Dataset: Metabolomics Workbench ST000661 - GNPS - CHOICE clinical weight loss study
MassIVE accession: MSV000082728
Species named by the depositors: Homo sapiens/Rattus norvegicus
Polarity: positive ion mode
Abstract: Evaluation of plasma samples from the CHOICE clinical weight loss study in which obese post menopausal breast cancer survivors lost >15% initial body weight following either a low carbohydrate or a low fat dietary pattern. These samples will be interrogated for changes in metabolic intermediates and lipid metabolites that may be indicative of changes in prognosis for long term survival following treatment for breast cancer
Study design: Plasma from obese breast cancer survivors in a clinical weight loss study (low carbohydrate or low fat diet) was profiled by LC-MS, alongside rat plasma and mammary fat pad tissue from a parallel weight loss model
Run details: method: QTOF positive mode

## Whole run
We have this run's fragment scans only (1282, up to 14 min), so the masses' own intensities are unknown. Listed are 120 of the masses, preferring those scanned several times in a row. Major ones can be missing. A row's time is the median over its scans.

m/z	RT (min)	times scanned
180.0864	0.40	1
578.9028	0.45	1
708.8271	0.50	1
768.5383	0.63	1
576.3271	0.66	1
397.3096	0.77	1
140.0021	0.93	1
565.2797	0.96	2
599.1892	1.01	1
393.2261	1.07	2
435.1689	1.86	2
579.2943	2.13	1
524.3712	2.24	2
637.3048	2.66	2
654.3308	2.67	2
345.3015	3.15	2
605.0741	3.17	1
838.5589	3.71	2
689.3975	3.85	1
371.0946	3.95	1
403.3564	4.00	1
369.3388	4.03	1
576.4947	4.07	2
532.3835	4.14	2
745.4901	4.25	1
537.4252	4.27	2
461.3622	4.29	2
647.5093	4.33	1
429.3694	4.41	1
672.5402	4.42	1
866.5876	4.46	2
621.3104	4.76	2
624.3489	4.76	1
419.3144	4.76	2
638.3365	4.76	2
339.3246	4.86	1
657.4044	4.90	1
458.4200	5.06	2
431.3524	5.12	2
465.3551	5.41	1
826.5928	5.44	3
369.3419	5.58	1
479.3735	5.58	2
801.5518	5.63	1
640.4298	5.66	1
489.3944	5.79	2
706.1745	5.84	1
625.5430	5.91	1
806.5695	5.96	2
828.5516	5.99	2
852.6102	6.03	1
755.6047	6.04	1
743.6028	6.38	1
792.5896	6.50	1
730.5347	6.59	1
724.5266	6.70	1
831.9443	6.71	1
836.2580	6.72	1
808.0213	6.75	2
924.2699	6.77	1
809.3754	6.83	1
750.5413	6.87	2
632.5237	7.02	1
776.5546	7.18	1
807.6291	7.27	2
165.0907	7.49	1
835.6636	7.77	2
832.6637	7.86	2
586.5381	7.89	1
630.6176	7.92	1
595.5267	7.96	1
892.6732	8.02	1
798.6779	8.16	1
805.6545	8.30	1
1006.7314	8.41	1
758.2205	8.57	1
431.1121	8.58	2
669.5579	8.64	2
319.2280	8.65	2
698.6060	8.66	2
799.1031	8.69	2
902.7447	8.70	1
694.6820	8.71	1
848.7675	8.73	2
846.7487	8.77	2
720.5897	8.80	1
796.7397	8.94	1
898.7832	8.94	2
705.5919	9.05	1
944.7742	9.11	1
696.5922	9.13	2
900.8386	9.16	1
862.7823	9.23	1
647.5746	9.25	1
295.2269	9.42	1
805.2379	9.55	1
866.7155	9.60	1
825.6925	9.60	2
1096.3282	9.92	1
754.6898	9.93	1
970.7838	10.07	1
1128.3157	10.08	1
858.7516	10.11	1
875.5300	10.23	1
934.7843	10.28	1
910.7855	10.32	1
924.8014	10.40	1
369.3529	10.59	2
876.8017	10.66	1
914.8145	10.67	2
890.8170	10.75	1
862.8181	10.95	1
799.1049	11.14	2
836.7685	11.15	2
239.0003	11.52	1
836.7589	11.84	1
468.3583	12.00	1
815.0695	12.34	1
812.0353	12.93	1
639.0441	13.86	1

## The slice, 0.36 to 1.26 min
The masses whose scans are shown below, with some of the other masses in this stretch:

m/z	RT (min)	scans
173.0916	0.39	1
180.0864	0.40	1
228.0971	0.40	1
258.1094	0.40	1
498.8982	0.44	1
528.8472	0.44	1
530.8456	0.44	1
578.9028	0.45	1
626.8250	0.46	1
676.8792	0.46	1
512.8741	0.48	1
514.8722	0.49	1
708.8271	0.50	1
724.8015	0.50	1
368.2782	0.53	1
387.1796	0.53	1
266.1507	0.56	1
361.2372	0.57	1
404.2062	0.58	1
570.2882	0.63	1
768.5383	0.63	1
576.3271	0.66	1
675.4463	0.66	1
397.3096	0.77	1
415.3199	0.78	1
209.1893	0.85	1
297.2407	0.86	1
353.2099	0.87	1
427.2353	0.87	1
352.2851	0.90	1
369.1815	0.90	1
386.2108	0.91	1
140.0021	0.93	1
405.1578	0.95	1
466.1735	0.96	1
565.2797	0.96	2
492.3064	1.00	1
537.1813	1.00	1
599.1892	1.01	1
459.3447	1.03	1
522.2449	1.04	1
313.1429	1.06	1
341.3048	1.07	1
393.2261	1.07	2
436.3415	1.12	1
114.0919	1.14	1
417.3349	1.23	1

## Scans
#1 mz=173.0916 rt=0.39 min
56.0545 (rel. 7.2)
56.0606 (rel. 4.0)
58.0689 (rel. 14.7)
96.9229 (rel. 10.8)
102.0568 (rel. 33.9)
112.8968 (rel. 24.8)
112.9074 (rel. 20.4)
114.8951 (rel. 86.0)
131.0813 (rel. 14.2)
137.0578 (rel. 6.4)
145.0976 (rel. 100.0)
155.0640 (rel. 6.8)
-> Best ion formula, uncertain: C7H13N2O3+.

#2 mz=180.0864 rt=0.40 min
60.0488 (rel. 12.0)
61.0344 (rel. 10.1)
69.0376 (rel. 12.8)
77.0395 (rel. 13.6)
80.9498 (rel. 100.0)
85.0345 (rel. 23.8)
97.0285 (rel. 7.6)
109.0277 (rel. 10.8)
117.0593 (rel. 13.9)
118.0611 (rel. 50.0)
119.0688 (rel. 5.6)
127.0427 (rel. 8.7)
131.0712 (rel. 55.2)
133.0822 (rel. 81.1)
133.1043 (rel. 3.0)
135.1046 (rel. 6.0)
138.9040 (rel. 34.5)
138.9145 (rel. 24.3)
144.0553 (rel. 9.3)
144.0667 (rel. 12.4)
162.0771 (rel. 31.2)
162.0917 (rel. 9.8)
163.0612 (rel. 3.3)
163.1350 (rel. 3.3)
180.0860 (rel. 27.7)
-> Likely formula C6H13NO5 ([M+H]+, ion C6H14NO5+). Much of the strong signal is not assigned to this ion.

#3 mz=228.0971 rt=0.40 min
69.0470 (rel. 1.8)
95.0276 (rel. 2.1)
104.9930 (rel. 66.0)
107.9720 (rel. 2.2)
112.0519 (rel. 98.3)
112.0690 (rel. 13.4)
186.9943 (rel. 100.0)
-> Best ion formula, uncertain: C9H14N3O4+. The call may need more than this one scan. (p = 0.55).
Chance of each structure for C9H13N3O4 [M+H]+:
Deoxycytidine, N=c1ccn(C2CC(O)C(CO)O2)c(O)n1 (27%)
other (73%)

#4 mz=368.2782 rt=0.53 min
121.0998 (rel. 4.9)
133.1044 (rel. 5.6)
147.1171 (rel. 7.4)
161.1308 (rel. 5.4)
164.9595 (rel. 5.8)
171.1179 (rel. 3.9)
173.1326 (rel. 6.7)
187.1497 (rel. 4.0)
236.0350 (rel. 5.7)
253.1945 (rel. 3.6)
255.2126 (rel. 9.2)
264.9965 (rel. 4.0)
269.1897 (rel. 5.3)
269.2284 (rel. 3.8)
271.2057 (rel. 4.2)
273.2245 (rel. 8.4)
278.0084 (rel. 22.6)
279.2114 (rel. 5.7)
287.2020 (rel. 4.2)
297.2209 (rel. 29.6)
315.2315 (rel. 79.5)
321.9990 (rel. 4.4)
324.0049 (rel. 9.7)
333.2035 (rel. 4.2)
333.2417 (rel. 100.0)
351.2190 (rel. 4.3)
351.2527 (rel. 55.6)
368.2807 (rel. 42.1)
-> Likely formula C21H34O4 ([M+NH4]+, ion C21H38NO4+). (p = 0.97).
Peak assignments:
147.1171 C11H15+
173.1326 C13H17+
255.2126 C19H27+
269.1897 C19H25O+
271.2057 C19H27O+
279.2114 C21H27+
287.2020 C19H27O2+
297.2209 C21H29O+
315.2315 C21H31O2+
333.2417 C21H33O3+
351.2527 C21H35O4+
368.2807 precursor

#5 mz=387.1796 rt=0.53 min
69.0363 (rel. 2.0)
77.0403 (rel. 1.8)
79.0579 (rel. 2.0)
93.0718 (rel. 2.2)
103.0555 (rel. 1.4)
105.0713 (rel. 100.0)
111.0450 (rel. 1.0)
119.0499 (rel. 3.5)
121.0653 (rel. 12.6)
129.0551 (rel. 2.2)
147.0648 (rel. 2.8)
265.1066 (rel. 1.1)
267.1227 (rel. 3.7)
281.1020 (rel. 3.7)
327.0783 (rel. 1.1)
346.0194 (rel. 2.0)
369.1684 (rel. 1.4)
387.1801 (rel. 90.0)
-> The ion is C22H27O6+. (p = 0.99).
Peak assignments:
105.0713 C8H9+
121.0653 C8H9O+
387.1801 precursor

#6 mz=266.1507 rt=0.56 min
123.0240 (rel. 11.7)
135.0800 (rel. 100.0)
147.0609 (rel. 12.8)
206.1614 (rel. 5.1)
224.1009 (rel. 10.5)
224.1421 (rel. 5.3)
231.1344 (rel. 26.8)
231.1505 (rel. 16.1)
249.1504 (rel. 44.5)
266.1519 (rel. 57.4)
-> Best ion formula, uncertain: C13H25KNO2+. Another ion of the same compound would help confirm this. (p = 0.68).
Peak assignments:
135.0800 C9H11O+
224.1421 C11H23KNO+
266.1519 precursor

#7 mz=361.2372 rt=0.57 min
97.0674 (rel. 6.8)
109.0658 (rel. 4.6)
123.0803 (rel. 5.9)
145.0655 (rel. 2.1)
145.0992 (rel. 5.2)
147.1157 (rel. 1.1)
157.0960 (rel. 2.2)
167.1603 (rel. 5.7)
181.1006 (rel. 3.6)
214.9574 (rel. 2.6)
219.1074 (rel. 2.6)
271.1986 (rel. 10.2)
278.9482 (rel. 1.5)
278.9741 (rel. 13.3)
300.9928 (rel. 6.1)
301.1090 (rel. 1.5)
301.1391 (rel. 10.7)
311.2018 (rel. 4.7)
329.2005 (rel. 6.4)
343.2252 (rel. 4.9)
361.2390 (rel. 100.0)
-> Likely formula C22H32O4 ([M+H]+, ion C22H33O4+).

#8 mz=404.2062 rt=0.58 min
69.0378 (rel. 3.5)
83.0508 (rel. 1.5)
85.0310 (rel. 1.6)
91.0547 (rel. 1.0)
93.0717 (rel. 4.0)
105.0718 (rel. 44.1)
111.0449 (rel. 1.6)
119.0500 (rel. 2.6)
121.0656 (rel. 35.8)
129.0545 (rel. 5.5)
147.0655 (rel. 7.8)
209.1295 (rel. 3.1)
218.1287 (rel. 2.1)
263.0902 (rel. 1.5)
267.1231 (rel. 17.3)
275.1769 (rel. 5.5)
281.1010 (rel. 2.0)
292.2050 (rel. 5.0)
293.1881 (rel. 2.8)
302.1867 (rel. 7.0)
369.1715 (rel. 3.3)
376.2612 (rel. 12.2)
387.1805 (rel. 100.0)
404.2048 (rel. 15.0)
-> Likely formula C22H26O6 ([M+NH4]+, ion C22H30NO6+). (p = 0.98).
Chance of each structure for C22H26O6 [M+NH4]+:
Cc1ccc(C2OC3COC(c4ccc(C)cc4)OC3C(C(O)CO)O2)cc1 (47%)
Cc1cccc(C2OC3COC(c4cccc(C)c4)OC3C(C(O)CO)O2)c1 (6%)
Cc1ccccc1C1OC2COC(c3ccccc3C)OC2C(C(O)CO)O1 (5%)
Cc1ccc(C2OCC(C3OC(c4ccc(C)cc4)OC3C(O)CO)O2)cc1 (4%)
other (38%)
Peak assignments:
121.0656 C8H9O+
129.0545 C6H9O3+
147.0655 C6H11O4+
267.1231 C14H19O5+
292.2050 C21H26N+
387.1805 C22H27O6+
404.2048 precursor

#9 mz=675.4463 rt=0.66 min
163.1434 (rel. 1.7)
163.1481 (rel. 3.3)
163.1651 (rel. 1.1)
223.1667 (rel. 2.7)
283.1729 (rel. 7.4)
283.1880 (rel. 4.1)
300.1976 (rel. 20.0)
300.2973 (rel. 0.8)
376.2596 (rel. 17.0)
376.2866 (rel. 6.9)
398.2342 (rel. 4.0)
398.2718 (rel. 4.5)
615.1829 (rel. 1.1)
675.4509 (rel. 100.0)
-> Small ions: 163.1481 C12H19+, 163.1434 C7H19N2O2+.

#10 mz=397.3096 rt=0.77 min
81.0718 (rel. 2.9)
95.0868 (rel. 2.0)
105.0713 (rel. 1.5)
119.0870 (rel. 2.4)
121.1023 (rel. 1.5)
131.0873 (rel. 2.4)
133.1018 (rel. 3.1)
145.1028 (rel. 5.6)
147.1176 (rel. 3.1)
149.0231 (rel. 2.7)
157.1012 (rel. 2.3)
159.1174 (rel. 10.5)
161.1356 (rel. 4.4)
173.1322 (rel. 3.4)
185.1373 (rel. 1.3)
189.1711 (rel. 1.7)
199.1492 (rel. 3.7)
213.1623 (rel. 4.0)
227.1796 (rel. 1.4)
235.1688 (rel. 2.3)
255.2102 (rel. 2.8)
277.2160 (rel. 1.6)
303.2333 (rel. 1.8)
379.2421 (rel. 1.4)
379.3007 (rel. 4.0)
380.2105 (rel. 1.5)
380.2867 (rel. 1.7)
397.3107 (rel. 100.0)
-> The ion is C27H41O2+. (p = 0.99).
Chance of each structure:
CC(CCCC(C)C1CCC2C3=CC=C4CC(O)CCC4(C)C3CCC21C)C(=O)O as [M+H-H2O]+ (23%)
3beta,7alpha-Dihydroxy-5-cholestenoate, CC(CCCC(C)C1CCC2C3C(O)C=C4CC(O)CCC4(C)C3CCC12C)C(=O)O as [M+H-2H2O]+ (18%)
3beta,4beta-dihydroxycholest-5-en-26-oate, CC(CCCC(C)C1CCC2C3CC=C4C(O)C(O)CCC4(C)C3CCC12C)C(=O)O as [M+H-2H2O]+ (6%)
other (53%)
Peak assignments:
95.0868 C7H11+
105.0713 C8H9+
119.0870 C9H11+
121.1023 C9H13+
133.1018 C10H13+
147.1176 C11H15+
157.1012 C12H13+
159.1174 C12H15+
173.1322 C13H17+
199.1492 C15H19+
227.1796 C17H23+
235.1688 C15H23O2+
255.2102 C19H27+
277.2160 C18H29O2+
303.2333 C20H31O2+
379.3007 C27H39O+
397.3107 precursor

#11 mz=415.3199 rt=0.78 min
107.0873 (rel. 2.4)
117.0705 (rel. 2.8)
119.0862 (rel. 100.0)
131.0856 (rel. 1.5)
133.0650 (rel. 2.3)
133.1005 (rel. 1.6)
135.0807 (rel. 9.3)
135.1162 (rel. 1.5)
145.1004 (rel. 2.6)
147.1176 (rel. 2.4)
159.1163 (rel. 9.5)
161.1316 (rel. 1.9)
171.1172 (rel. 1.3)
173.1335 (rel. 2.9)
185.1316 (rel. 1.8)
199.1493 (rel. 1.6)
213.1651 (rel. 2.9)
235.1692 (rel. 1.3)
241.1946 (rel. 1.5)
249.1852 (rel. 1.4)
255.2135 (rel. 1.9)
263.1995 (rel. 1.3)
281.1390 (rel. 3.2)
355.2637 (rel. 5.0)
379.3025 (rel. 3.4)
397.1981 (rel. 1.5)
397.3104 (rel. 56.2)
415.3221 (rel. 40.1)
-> The ion is C27H43O3+. (p = 1.00).
Peak assignments:
119.0862 C9H11+
135.0807 C9H11O+
159.1163 C12H15+
355.2637 C24H35O2+
397.3104 C27H41O2+
415.3221 precursor

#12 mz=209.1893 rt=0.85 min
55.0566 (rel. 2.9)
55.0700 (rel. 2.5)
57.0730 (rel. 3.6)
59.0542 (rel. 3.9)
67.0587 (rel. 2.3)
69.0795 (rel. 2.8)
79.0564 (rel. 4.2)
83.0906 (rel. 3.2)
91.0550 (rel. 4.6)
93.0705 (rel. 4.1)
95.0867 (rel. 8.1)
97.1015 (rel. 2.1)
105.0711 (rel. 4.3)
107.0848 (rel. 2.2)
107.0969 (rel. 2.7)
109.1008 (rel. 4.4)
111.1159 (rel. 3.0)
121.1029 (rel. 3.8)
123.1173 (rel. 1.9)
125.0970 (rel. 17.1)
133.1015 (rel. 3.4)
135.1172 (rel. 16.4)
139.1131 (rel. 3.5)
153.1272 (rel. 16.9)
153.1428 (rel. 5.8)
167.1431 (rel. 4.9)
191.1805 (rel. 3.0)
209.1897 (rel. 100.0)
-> The ion is C14H25O+. (p = 1.00).
Peak assignments:
91.0550 C7H7+
93.0705 C7H9+
95.0867 C7H11+
97.1015 C7H13+
105.0711 C8H9+
107.0848 C8H11+
109.1008 C8H13+
111.1159 C8H15+
123.1173 C9H15+
125.0970 C8H13O+
135.1172 C10H15+
139.1131 C9H15O+
153.1272 C10H17O+
167.1431 C11H19O+
191.1805 C14H23+
209.1897 precursor

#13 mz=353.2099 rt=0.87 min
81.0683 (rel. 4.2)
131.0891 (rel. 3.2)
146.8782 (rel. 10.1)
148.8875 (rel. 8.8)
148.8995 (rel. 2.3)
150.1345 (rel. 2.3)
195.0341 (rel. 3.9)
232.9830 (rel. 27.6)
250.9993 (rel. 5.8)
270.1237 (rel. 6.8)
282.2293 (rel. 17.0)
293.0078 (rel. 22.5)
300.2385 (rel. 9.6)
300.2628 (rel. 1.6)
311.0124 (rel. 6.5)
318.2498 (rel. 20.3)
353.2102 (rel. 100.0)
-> Best ion formula, uncertain: C18H34KO4+. Another ion of the same compound would help confirm this.

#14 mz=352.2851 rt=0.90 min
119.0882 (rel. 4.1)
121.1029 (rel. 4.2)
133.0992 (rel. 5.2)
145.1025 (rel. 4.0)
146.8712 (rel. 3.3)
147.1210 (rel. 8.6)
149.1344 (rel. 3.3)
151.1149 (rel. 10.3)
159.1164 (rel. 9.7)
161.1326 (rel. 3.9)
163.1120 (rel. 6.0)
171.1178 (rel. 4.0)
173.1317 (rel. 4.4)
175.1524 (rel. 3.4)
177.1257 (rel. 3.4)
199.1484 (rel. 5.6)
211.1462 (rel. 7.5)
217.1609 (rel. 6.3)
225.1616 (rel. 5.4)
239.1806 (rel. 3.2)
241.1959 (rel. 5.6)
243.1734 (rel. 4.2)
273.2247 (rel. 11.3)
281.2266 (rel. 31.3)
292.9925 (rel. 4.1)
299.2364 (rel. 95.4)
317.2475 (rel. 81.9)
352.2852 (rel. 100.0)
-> The ion is C21H38NO3+. (p = 1.00). Likely class: Steroids and steroid derivatives.
Peak assignments:
145.1025 C11H13+
159.1164 C12H15+
161.1326 C12H17+
163.1120 C11H15O+
171.1178 C13H15+
173.1317 C13H17+
241.1959 C18H25+
281.2266 C21H29+
299.2364 C21H31O+
317.2475 C21H33O2+
352.2852 precursor

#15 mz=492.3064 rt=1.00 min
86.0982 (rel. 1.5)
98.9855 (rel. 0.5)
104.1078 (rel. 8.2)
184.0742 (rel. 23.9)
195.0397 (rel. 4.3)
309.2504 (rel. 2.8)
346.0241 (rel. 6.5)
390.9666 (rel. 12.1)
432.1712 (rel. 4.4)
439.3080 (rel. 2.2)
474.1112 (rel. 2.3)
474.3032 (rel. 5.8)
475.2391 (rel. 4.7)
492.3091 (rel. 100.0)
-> Level 3: LPC 16:2 | C24H46NO7P | [M+H]+.
Peak assignments:
104.1078 C5H14NO+
184.0742 C5H15NO4P+
492.3091 precursor

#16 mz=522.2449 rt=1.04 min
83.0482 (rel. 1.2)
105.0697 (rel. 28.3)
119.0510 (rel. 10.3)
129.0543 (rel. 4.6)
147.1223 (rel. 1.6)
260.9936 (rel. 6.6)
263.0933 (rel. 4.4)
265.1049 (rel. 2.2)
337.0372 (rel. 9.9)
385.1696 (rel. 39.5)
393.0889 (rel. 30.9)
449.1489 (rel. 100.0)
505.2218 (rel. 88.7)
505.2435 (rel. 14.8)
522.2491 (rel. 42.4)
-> Ranked ion formulas (unconfirmed): C28H35F3NO5+ 0.20; C25H41NNaO7S+ 0.11. Neutral losses: NH3 to 505.2218. Small ions: 105.0697 C8H9+.

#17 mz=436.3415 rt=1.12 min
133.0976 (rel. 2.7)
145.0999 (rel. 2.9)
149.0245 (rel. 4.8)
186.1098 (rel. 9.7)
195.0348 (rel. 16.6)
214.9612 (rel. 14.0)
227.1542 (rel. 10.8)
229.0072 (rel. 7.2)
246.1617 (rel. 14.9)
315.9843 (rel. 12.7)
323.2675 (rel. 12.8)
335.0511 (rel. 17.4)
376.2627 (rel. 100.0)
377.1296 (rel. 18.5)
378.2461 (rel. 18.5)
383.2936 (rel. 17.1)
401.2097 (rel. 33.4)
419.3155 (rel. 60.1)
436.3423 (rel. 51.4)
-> Best ion formula, uncertain: C26H46NO4+. (p = 0.64).
Peak assignments:
149.0245 C8H5O3+
246.1617 C16H22O2+•
376.2627 C23H36O4+•
383.2936 C26H39O2+
419.3155 C26H43O4+
436.3423 precursor

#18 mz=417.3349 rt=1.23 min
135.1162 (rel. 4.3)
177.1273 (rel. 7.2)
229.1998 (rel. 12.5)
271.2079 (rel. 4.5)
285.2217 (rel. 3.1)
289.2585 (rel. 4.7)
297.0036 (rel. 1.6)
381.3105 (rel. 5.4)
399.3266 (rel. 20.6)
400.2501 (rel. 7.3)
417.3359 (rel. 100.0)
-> The ion is C27H45O3+. (p = 0.97).
Chance of each structure for C27H44O3 [M+H]+:
(5alpha)-3-oxocholestan-26-oic acid, CC(CCCC(C)C1CCC2C3CCC4CC(=O)CCC4(C)C3CCC12C)C(=O)O (9%)
DHCEO, CC(C)CCCC(C)C1CCC2C3=CC(=O)C4(O)CC(O)CCC4(C)C3CCC21C (4%)
16beta-Hydroxy-5alpha-cholestane-3,6-dione, CC(C)CCCC(C)C1C(O)CC2C3CC(=O)C4CC(=O)CCC4(C)C3CCC21C (4%)
other (83%)
Peak assignments:
135.1162 C10H15+
177.1273 C12H17O+
271.2079 C19H27O+
285.2217 C20H29O+
399.3266 C27H43O2+
417.3359 precursor

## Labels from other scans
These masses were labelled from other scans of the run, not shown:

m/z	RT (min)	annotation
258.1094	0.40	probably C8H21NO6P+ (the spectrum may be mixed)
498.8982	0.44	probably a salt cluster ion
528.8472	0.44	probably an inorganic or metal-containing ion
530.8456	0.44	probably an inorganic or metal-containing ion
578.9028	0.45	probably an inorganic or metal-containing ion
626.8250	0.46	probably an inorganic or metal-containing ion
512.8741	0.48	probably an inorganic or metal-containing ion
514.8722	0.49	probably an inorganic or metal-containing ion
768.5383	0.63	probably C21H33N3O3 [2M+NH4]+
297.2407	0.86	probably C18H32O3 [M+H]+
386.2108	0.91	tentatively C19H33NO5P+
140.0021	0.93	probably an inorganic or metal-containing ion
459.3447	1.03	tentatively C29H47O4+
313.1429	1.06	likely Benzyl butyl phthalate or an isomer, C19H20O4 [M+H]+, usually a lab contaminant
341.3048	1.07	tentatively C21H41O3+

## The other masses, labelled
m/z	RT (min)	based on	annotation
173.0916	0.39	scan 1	tentatively C7H13N2O3+
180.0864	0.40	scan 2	probably C6H13NO5 [M+H]+ (the spectrum may be mixed)
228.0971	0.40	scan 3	tentatively C9H14N3O4+
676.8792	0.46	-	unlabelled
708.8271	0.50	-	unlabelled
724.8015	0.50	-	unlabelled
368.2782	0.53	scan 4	probably C21H34O4 [M+NH4]+
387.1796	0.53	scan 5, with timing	probably [M+H]+ of the molecule that gives 404.2062 (C22H26O6)
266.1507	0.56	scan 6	tentatively C13H25KNO2+
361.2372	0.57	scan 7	probably C22H32O4 [M+H]+
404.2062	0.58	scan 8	probably C22H26O6 [M+NH4]+
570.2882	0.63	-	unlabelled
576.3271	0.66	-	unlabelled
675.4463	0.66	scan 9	unlabelled
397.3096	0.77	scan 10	C27H41O2+
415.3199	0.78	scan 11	C27H43O3+
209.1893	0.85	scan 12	C14H25O+
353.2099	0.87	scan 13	tentatively C18H34KO4+
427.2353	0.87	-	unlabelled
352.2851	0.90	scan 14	C21H38NO3+
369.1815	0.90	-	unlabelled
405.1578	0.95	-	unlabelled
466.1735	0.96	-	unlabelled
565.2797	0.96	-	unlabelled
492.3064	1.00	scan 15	LPC 16:2, C24H46NO7P [M+H]+
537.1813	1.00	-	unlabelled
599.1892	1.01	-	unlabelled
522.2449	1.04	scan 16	unlabelled
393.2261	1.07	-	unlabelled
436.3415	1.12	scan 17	tentatively C26H46NO4+
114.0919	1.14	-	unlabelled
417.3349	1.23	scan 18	C27H45O3+

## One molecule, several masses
- At 0.58 min, 2 masses probably come from one molecule, C22H26O6: 404.2062 [M+NH4]+ and 387.1796 [M+H]+.